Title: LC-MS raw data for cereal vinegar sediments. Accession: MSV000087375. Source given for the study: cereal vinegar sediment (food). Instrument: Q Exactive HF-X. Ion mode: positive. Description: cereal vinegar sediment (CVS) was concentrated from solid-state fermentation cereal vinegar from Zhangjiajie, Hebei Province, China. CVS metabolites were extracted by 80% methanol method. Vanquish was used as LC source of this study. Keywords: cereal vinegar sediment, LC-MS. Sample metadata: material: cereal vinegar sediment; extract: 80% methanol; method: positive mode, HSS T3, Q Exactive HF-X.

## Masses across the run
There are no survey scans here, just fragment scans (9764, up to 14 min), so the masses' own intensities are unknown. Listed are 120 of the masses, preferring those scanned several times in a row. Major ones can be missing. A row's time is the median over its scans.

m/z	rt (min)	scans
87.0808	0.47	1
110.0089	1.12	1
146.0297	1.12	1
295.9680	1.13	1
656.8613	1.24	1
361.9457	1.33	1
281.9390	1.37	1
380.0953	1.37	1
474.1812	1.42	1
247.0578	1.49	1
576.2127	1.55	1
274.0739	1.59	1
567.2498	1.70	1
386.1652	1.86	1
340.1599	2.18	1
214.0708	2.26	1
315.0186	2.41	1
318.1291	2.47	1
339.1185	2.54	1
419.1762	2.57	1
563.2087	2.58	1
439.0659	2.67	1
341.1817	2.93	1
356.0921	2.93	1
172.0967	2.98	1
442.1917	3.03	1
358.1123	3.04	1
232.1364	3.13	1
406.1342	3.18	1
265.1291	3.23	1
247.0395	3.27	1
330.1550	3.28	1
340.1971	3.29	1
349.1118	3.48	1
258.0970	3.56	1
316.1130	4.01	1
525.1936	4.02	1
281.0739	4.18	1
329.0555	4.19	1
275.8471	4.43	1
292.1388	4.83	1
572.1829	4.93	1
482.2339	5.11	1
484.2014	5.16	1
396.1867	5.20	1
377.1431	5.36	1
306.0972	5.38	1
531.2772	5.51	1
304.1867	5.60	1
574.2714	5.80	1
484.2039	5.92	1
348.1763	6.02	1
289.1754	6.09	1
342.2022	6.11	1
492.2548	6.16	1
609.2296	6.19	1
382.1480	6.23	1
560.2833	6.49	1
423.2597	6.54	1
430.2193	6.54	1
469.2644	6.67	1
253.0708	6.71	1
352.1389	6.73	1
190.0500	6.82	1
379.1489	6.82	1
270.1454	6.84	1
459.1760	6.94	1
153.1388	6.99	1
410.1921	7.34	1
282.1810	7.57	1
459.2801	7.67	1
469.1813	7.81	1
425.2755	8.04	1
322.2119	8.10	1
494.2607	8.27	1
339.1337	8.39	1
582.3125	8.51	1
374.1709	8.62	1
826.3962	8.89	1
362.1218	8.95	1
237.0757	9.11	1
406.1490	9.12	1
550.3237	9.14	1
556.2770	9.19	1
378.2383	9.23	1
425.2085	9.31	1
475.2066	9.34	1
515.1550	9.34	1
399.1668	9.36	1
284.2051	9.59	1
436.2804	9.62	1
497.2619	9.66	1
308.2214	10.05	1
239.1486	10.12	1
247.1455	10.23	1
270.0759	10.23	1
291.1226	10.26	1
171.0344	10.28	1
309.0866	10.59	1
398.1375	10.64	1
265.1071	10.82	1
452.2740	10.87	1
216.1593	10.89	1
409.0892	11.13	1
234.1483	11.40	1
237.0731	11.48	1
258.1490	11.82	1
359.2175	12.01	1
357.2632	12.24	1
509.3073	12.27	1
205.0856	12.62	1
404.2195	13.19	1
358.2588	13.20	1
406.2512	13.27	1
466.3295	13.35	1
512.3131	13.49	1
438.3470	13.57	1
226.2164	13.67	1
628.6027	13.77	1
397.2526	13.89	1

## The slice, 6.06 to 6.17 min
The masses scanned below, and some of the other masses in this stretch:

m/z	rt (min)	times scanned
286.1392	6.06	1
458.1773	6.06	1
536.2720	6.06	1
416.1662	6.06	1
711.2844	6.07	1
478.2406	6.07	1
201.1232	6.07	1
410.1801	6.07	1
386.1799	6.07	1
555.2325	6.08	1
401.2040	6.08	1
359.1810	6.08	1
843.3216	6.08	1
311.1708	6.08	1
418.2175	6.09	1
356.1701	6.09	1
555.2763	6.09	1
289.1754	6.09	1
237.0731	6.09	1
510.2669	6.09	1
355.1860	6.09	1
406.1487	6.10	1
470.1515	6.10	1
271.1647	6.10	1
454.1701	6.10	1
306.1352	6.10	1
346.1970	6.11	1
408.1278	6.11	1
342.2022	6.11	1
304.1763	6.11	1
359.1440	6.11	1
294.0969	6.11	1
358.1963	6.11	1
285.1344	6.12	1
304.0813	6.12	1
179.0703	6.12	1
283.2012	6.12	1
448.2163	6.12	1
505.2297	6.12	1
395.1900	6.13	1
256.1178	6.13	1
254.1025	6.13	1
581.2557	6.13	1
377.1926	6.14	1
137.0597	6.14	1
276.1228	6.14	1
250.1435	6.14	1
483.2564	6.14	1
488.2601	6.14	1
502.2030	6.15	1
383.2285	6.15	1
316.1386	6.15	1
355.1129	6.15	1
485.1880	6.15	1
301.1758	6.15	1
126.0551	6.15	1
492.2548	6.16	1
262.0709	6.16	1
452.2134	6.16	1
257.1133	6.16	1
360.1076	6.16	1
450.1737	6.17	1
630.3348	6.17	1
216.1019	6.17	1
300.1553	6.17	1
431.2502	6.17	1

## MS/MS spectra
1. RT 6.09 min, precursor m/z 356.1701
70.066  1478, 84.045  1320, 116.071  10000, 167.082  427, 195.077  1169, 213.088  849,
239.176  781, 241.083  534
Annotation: Tentative composition C17H26NO7+. This ion alone may not settle the call. Estimated probability 0.83.
Annotated peaks:
- 70.066: C4H8N+
- 84.045: C4H6NO+
- 116.071: C5H10NO2+

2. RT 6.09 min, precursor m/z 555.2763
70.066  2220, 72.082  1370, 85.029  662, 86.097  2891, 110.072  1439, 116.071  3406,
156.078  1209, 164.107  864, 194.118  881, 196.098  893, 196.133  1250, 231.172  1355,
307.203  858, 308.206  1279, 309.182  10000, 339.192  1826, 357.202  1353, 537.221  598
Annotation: Losses from the precursor: C12H20O10 to 231.172. Small ions: 164.107 C10H14NO+, 156.078 C6H10N3O2+, 116.071 C5H10NO2+, 110.072 C5H8N3+, 86.097 C5H12N+, 85.029 C4H5O2+, 72.082 C4H10N+, 70.066 C4H8N+.

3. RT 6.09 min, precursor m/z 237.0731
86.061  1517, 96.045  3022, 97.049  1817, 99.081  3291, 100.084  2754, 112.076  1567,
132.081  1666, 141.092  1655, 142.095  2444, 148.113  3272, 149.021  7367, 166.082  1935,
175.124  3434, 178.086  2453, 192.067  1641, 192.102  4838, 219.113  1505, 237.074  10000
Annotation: Small ions: 141.092 C8H13O2+, 99.081 C6H11O+.

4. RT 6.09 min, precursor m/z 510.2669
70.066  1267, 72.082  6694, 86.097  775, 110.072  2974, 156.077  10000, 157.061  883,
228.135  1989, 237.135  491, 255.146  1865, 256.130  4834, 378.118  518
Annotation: Ion C22H36N7O7+, likely [M+H]+ of C22H35N7O7; structure open. Estimated probability 0.83.
Annotated peaks:
- 70.066: C4H8N+
- 72.082: C4H10N+
- 86.097: C5H12N+
- 110.072: C5H8N3+
- 156.077: C6H10N3O2+
- 157.061: C6H9N2O3+
- 228.135: C10H18N3O3+
- 237.135: C10H21O6+
- 256.130: C11H18N3O4+

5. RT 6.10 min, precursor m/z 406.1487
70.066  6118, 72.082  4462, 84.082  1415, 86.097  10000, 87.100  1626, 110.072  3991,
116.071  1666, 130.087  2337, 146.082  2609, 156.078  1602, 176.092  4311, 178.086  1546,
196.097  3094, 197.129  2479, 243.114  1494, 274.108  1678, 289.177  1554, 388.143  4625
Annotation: Losses from the precursor: C5H8O4 to 274.108. Small ions: 156.078 C6H10N3O2+, 146.082 C6H12NO3+, 130.087 C6H12NO2+, 116.071 C5H10NO2+, 110.072 C5H8N3+, 86.097 C5H12N+, 84.082 C5H10N+, 72.082 C4H10N+, 70.066 C4H8N+.

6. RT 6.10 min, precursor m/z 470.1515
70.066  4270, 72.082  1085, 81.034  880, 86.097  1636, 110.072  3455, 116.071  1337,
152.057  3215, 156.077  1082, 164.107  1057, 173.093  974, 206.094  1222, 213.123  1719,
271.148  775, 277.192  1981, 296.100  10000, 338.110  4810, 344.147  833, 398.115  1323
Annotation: Tentative composition C18H24N5O10+. Estimated probability 0.64.
Annotated peaks:
- 70.066: C4H8N+
- 72.082: C4H10N+
- 81.034: C5H5O+
- 86.097: C5H12N+
- 110.072: C5H8N3+
- 116.071: C5H10NO2+
- 152.057: C5H6N5O+
- 156.077: C6H10N3O2+
- 164.107: C10H14NO+
- 173.093: C7H13N2O3+
- 206.094: C10H12N3O2+
- 213.123: C8H15N5O2+•
- 296.100: C11H14N5O5+ loss of C7H10O5
- 338.110: C12H20NO10+ loss of C6H4N4
- 344.147: C14H22N3O7+ loss of C4H2N2O3

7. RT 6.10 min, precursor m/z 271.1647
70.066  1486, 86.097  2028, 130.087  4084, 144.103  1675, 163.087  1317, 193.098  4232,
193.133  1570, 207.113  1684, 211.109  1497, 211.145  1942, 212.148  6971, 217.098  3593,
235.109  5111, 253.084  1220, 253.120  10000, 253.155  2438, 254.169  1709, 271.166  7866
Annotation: Tentative composition C13H23N2O4+. This scan alone may not settle the call.

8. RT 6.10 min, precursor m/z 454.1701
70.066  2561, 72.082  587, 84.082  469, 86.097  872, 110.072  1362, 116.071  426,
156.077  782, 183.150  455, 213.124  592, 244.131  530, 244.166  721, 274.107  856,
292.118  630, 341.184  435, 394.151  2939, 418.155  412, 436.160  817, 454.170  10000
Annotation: Losses from the precursor: C2H4O2 to 394.151, C6H10O5 to 292.118. Small ions: 156.077 C6H10N3O2+, 116.071 C5H10NO2+, 110.072 C5H8N3+, 86.097 C5H12N+, 84.082 C5H10N+, 72.082 C4H10N+, 70.066 C4H8N+.

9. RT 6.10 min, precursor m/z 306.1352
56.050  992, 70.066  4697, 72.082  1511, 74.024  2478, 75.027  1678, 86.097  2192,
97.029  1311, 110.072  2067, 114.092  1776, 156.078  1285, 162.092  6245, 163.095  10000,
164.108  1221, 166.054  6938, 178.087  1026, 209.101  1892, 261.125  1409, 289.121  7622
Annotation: Small ions: 164.108 C10H14NO+, 156.078 C6H10N3O2+, 114.092 C6H12NO+, 110.072 C5H8N3+, 97.029 C5H5O2+, 86.097 C5H12N+, 74.024 C2H4NO2+, 72.082 C4H10N+, 70.066 C4H8N+.

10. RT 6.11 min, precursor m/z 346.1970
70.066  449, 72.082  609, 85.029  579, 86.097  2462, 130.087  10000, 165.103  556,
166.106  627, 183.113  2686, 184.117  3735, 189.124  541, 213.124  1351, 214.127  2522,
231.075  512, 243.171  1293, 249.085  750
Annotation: Small ions: 165.103 C9H13N2O+, 130.087 C6H12NO2+, 86.097 C5H12N+, 85.029 C4H5O2+, 72.082 C4H10N+.

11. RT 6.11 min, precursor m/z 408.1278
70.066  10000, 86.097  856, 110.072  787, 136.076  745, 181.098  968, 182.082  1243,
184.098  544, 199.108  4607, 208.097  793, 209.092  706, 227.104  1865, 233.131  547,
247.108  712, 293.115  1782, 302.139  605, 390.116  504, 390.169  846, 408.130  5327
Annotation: Small ions: 136.076 C8H10NO+, 110.072 C5H8N3+, 86.097 C5H12N+, 70.066 C4H8N+. Candidate ion formulas, none certain: C13H23N5O8P+, score 0.12.

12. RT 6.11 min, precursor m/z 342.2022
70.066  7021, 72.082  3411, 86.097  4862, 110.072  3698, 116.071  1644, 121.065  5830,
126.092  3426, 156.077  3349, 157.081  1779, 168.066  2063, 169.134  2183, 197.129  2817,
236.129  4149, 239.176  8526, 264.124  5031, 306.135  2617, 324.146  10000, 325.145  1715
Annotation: The ion is C16H28N3O5+. This ion alone may not settle the call. Estimated probability 0.91.
Annotated peaks:
- 70.066: C4H8N+
- 72.082: C4H10N+
- 86.097: C5H12N+
- 110.072: C5H8N3+
- 116.071: C5H10NO2+
- 121.065: C8H9O+
- 126.092: C7H12NO+
- 156.077: C6H10N3O2+ loss of C10H18O3
- 168.066: C8H10NO3+ loss of C8H18N2O2
- 169.134: C9H17N2O+ loss of C7H11NO4
- 197.129: C10H17N2O2+ loss of C6H11NO3
- 236.129: C13H18NO3+ loss of C3H10N2O2
- 239.176: C13H23N2O2+ loss of C3H5NO3
- 264.124: C14H18NO4+

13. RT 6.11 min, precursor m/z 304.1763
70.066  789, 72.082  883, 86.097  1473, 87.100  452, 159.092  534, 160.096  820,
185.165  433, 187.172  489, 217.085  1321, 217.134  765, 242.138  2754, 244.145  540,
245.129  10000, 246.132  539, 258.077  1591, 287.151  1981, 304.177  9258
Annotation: Tentative composition C15H22N5O2+. Estimated probability 0.52.
Annotated peaks:
- 70.066: C4H8N+
- 72.082: C4H10N+
- 86.097: C5H12N+
- 159.092: C10H11N2+ loss of C5H11N3O2
- 217.085: C11H11N3O2+•
- 217.134: C13H17N2O+ loss of C2H5N3O
- 245.129: C14H17N2O2+ loss of CH5N3
- 287.151: C15H19N4O2+ loss of NH3
- 304.177: C15H22N5O2+ (precursor)

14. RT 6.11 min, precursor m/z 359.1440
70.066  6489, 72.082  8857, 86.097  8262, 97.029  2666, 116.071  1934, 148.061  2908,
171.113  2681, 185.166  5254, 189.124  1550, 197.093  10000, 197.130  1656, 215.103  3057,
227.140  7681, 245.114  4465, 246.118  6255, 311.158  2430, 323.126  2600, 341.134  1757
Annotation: Losses from the precursor: 2 H2O to 323.126, C6H10O5 to 197.093. Candidate ion formulas, none certain: C15H23N2O8+, score 0.71. The first would be C15H22N2O8 as [M+H]+. If C15H23N2O8+: fragments: 323.126 C15H19N2O6+, 245.114 C10H17N2O5+, 227.140 C11H19N2O3+, 215.103 C9H15N2O4+, 197.130 C10H17N2O2+, 197.093 C9H13N2O3+, 189.124 C8H17N2O3+, 171.113 C8H15N2O2+, 148.061 C5H10NO4+, 116.071 C5H10NO2+, 97.029 C5H5O2+, 86.097 C5H12N+, 72.082 C4H10N+, 70.066 C4H8N+.

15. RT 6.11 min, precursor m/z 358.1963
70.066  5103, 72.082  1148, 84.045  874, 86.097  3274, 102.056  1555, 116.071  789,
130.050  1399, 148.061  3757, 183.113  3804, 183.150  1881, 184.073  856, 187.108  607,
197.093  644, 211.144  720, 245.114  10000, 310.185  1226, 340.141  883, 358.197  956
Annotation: Tentatively Ile-Pro-Glu, CCC(C)C(N)C(=O)N1CCCC1C(=O)NC(CCC(=O)O)C(=O)O or a related isomer (C16H27N3O6, [M+H]+). Estimated probability 0.50.
Annotated peaks:
- 70.066: C4H8N+
- 72.082: C4H10N+
- 84.045: C4H6NO+
- 86.097: C5H12N+
- 102.056: C4H8NO2+
- 116.071: C5H10NO2+
- 130.050: C5H8NO3+
- 148.061: C5H10NO4+
- 183.113: C9H15N2O2+ loss of C7H13NO4
- 183.150: C10H19N2O+ loss of C6H9NO5
- 187.108: C8H15N2O3+ loss of C8H13NO3
- 197.093: C9H13N2O3+ loss of C7H15NO3
- 211.144: C11H19N2O2+ loss of C5H9NO4
- 245.114: C10H17N2O5+ loss of C6H11NO
- 358.197: C16H28N3O6+ (precursor)

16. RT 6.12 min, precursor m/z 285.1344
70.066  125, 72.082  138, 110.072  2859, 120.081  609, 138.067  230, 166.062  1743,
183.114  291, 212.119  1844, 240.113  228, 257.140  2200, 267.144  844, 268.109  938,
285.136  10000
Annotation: Tentatively CYCLO(-HIS-PHE), O=C1NC(Cc2cnc[nH]2)C(=O)NC1Cc1ccccc1 or a related isomer (C15H16N4O2, [M+H]+). Estimated probability 0.63.
Annotated peaks:
- 70.066: C4H8N+
- 72.082: C4H10N+
- 110.072: C5H8N3+ loss of C10H9NO2
- 120.081: C8H10N+ loss of C7H7N3O2
- 138.067: C6H8N3O+ loss of C9H9NO
- 166.062: C7H8N3O2+ loss of C8H9N
- 212.119: C13H14N3+ loss of C2H3NO2
- 240.113: C14H14N3O+ loss of CH3NO
- 257.140: C14H17N4O+ loss of CO
- 268.109: C15H14N3O2+ loss of NH3
- 285.136: C15H17N4O2+ (precursor)

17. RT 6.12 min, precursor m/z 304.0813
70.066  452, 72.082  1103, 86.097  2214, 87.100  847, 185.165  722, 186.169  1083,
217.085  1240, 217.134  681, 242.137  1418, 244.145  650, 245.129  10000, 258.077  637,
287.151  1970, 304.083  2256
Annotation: Small ions: 86.097 C5H12N+, 72.082 C4H10N+.

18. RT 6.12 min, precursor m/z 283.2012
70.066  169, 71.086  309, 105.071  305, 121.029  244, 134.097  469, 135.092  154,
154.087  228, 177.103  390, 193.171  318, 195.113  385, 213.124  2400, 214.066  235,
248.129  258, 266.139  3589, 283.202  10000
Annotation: Tentative composition C15H27N2O3+. This spectrum alone may not be enough to confirm it.

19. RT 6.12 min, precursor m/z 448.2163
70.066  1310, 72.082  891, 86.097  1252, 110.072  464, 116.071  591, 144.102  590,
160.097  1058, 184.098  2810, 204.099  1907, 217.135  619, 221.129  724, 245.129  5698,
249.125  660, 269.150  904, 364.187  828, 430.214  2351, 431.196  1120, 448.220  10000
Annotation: Small ions: 160.097 C7H14NO3+, 144.102 C7H14NO2+, 116.071 C5H10NO2+, 110.072 C5H8N3+, 86.097 C5H12N+, 72.082 C4H10N+, 70.066 C4H8N+.

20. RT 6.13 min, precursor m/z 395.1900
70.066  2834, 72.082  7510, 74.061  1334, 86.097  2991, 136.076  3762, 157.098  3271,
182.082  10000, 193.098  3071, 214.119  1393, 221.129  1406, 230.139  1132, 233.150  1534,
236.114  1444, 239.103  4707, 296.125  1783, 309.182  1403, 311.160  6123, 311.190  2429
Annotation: Small ions: 157.098 C7H13N2O2+, 136.076 C8H10NO+, 86.097 C5H12N+, 74.061 C3H8NO+, 72.082 C4H10N+, 70.066 C4H8N+.

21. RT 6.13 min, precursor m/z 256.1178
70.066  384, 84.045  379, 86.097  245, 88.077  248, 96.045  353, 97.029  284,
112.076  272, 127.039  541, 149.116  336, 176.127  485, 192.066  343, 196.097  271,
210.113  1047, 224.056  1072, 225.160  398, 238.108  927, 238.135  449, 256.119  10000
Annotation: Ion C12H18NO5+, likely [M+H]+ of C12H17NO5; structure open. Estimated probability 0.75.
Annotated peaks:
- 70.066: C4H8N+ loss of C8H10O5
- 84.045: C4H6NO+ loss of C8H12O4
- 86.097: C5H12N+ loss of C7H6O5
- 88.077: C4H10NO+ loss of C8H8O4
- 96.045: C5H6NO+ loss of C7H12O4
- 97.029: C5H5O2+ loss of C7H13NO3
- 112.076: C6H10NO+ loss of C6H8O4
- 127.039: C6H7O3+ loss of C6H11NO2
- 192.066: C10H10NO3+
- 210.113: C11H16NO3+ loss of CH2O2
- 238.108: C12H16NO4+ loss of H2O
- 256.119: C12H18NO5+ (precursor)
Possible structures for C12H17NO5 [M+H]+ (probability):
- 29% Rubrobramide, CC(C)CC12NC(=O)C3(O)C(=O)CC(C)(OC13)O2
- 9% CCC(C)C12NC(=O)C3(O)C(=O)CC(C)(OC31)O2
- 7% CC1=CC(=O)C2(O1)C(=O)NC(O)(CC(C)C)C2O
- 55% none of these

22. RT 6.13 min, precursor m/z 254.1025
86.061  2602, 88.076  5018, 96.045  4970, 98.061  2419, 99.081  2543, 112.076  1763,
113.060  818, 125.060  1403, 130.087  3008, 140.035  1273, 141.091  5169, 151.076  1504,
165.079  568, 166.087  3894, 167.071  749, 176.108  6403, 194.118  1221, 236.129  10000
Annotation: Ion C12H16NO5+, likely [M+H]+ of C12H15NO5; structure open. Estimated probability 0.84.
Annotated peaks:
- 86.061: C4H8NO+ loss of C8H8O4
- 88.076: C4H10NO+ loss of C8H6O4
- 96.045: C5H6NO+ loss of C7H10O4
- 98.061: C5H8NO+ loss of C7H8O4
- 99.081: C6H11O+ loss of C6H5NO4
- 112.076: C6H10NO+ loss of C6H6O4
- 113.060: C6H9O2+ loss of C6H7NO3
- 125.060: C7H9O2+ loss of C5H7NO3
- 130.087: C6H12NO2+ loss of C6H4O3
- 140.035: C6H6NO3+ loss of C6H10O2
- 141.091: C8H13O2+ loss of C4H3NO3
- 151.076: C9H11O2+ loss of C3H5NO3
- 166.087: C9H12NO2+ loss of C3H4O3
- 167.071: C9H11O3+ loss of C3H5NO2
- 176.108: C11H14NO+ loss of CH2O4

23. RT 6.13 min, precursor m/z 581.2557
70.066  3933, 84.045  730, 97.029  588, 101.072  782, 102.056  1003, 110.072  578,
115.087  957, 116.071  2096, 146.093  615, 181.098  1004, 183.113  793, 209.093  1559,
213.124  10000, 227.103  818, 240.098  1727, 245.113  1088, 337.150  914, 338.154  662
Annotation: Small ions: 146.093 C5H12N3O2+, 116.071 C5H10NO2+, 115.087 C5H11N2O+, 110.072 C5H8N3+, 102.056 C4H8NO2+, 101.072 C4H9N2O+, 97.029 C5H5O2+, 84.045 C4H6NO+, 70.066 C4H8N+.

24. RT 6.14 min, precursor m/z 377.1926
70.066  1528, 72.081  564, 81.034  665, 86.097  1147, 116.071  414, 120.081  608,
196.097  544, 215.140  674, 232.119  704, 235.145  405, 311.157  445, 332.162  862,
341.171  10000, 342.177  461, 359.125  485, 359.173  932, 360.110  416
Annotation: Small ions: 120.081 C8H10N+, 86.097 C5H12N+, 81.034 C5H5O+, 72.081 C4H10N+, 70.066 C4H8N+.

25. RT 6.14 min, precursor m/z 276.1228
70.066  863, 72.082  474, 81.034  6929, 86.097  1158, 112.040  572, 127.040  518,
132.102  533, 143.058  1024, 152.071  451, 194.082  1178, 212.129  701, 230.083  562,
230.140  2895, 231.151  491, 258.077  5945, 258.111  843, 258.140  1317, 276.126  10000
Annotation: Ion C15H18NO4+, likely [M+H]+ of C15H17NO4; structure open.

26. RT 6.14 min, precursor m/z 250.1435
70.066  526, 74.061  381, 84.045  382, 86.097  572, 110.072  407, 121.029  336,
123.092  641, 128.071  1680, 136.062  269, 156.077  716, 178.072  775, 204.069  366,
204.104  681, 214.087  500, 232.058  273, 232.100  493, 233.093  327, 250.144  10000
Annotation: Tentative composition C14H20NO3+.

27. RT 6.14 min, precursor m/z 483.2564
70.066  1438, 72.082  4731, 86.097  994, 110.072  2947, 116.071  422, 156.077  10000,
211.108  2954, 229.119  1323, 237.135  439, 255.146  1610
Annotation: Small ions: 156.077 C6H10N3O2+, 110.072 C5H8N3+, 86.097 C5H12N+, 72.082 C4H10N+, 70.066 C4H8N+.

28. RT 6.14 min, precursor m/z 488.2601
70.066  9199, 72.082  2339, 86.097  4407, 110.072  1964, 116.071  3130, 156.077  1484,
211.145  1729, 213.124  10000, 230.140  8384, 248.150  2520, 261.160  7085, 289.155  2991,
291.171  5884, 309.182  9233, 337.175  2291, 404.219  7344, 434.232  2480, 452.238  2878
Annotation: Ion C22H38N3O9+, likely [M+H]+ of C22H37N3O9; structure open. Estimated probability 0.80.
Annotated peaks:
- 70.066: C4H8N+
- 72.082: C4H10N+
- 86.097: C5H12N+
- 110.072: C5H8N3+
- 116.071: C5H10NO2+
- 156.077: C6H10N3O2+
- 211.145: C11H19N2O2+
- 213.124: C10H17N2O3+
- 230.140: C11H20NO4+
- 248.150: C11H22NO5+
- 261.160: C15H21N2O2+
- 291.171: C16H23N2O3+ loss of C6H15NO6
- 309.182: C16H25N2O4+ loss of C6H13NO5
- 404.219: C21H30N3O5+
Possible structures for C22H37N3O9 [M+H]+ (probability):
- 9% CC(C)CC(NCC(=O)C(O)C(O)C(O)CO)C(=O)N1CCCC1C(=O)N1CCCC1C(=O)O (in silico)
- 5% CCC(C)C(NCC(=O)C(O)C(O)C(O)CO)C(=O)N1CCCC1C(=O)N1CCCC1C(=O)O (in silico)
- 86% none of these

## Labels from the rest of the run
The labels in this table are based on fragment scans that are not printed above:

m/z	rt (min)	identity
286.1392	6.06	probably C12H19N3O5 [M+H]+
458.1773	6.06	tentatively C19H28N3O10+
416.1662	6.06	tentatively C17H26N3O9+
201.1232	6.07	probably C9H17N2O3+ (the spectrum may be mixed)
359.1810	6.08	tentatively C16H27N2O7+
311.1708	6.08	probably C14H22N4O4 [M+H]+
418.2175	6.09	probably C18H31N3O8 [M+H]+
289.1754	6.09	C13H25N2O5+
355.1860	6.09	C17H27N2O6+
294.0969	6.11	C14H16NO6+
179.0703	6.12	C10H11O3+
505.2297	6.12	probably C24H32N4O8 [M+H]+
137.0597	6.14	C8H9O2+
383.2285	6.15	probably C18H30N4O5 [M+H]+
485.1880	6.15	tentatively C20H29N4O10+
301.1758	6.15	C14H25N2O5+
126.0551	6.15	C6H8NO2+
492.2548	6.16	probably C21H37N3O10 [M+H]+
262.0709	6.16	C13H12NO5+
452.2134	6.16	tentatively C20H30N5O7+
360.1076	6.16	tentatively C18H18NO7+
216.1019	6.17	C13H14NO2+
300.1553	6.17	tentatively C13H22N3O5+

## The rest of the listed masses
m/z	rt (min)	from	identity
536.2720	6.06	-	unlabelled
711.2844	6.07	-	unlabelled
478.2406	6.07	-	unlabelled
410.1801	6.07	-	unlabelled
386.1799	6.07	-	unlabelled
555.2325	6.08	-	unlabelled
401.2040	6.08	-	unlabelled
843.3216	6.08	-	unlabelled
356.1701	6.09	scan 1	tentatively C17H26NO7+
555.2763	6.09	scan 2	unlabelled
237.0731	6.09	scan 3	unlabelled
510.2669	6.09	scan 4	probably C22H35N7O7 [M+H]+
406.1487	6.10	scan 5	unlabelled
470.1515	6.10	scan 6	tentatively C18H24N5O10+
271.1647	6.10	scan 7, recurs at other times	tentatively C13H23N2O4+ (perhaps background, or a peak's tail)
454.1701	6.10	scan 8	unlabelled
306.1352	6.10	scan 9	unlabelled
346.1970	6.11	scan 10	unlabelled
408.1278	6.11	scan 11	unlabelled
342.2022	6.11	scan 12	probably C16H28N3O5+
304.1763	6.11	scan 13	tentatively C15H22N5O2+
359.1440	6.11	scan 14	unlabelled
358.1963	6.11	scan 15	tentatively Ile-Pro-Glu or an isomer, C16H27N3O6 [M+H]+
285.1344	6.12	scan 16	tentatively CYCLO(-HIS-PHE) or an isomer, C15H16N4O2 [M+H]+
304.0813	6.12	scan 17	unlabelled
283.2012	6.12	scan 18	tentatively C15H27N2O3+
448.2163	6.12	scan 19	unlabelled
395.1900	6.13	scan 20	unlabelled
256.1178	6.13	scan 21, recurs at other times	probably C12H17NO5 [M+H]+ (perhaps background, or a peak's tail)
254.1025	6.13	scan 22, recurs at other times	probably C12H15NO5 [M+H]+ (perhaps background, or a peak's tail)
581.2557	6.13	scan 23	unlabelled
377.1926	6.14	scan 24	unlabelled
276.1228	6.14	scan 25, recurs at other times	probably C15H17NO4 [M+H]+ (perhaps background, or a peak's tail)
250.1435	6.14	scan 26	tentatively C14H20NO3+
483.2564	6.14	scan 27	unlabelled
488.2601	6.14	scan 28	probably C22H37N3O9 [M+H]+
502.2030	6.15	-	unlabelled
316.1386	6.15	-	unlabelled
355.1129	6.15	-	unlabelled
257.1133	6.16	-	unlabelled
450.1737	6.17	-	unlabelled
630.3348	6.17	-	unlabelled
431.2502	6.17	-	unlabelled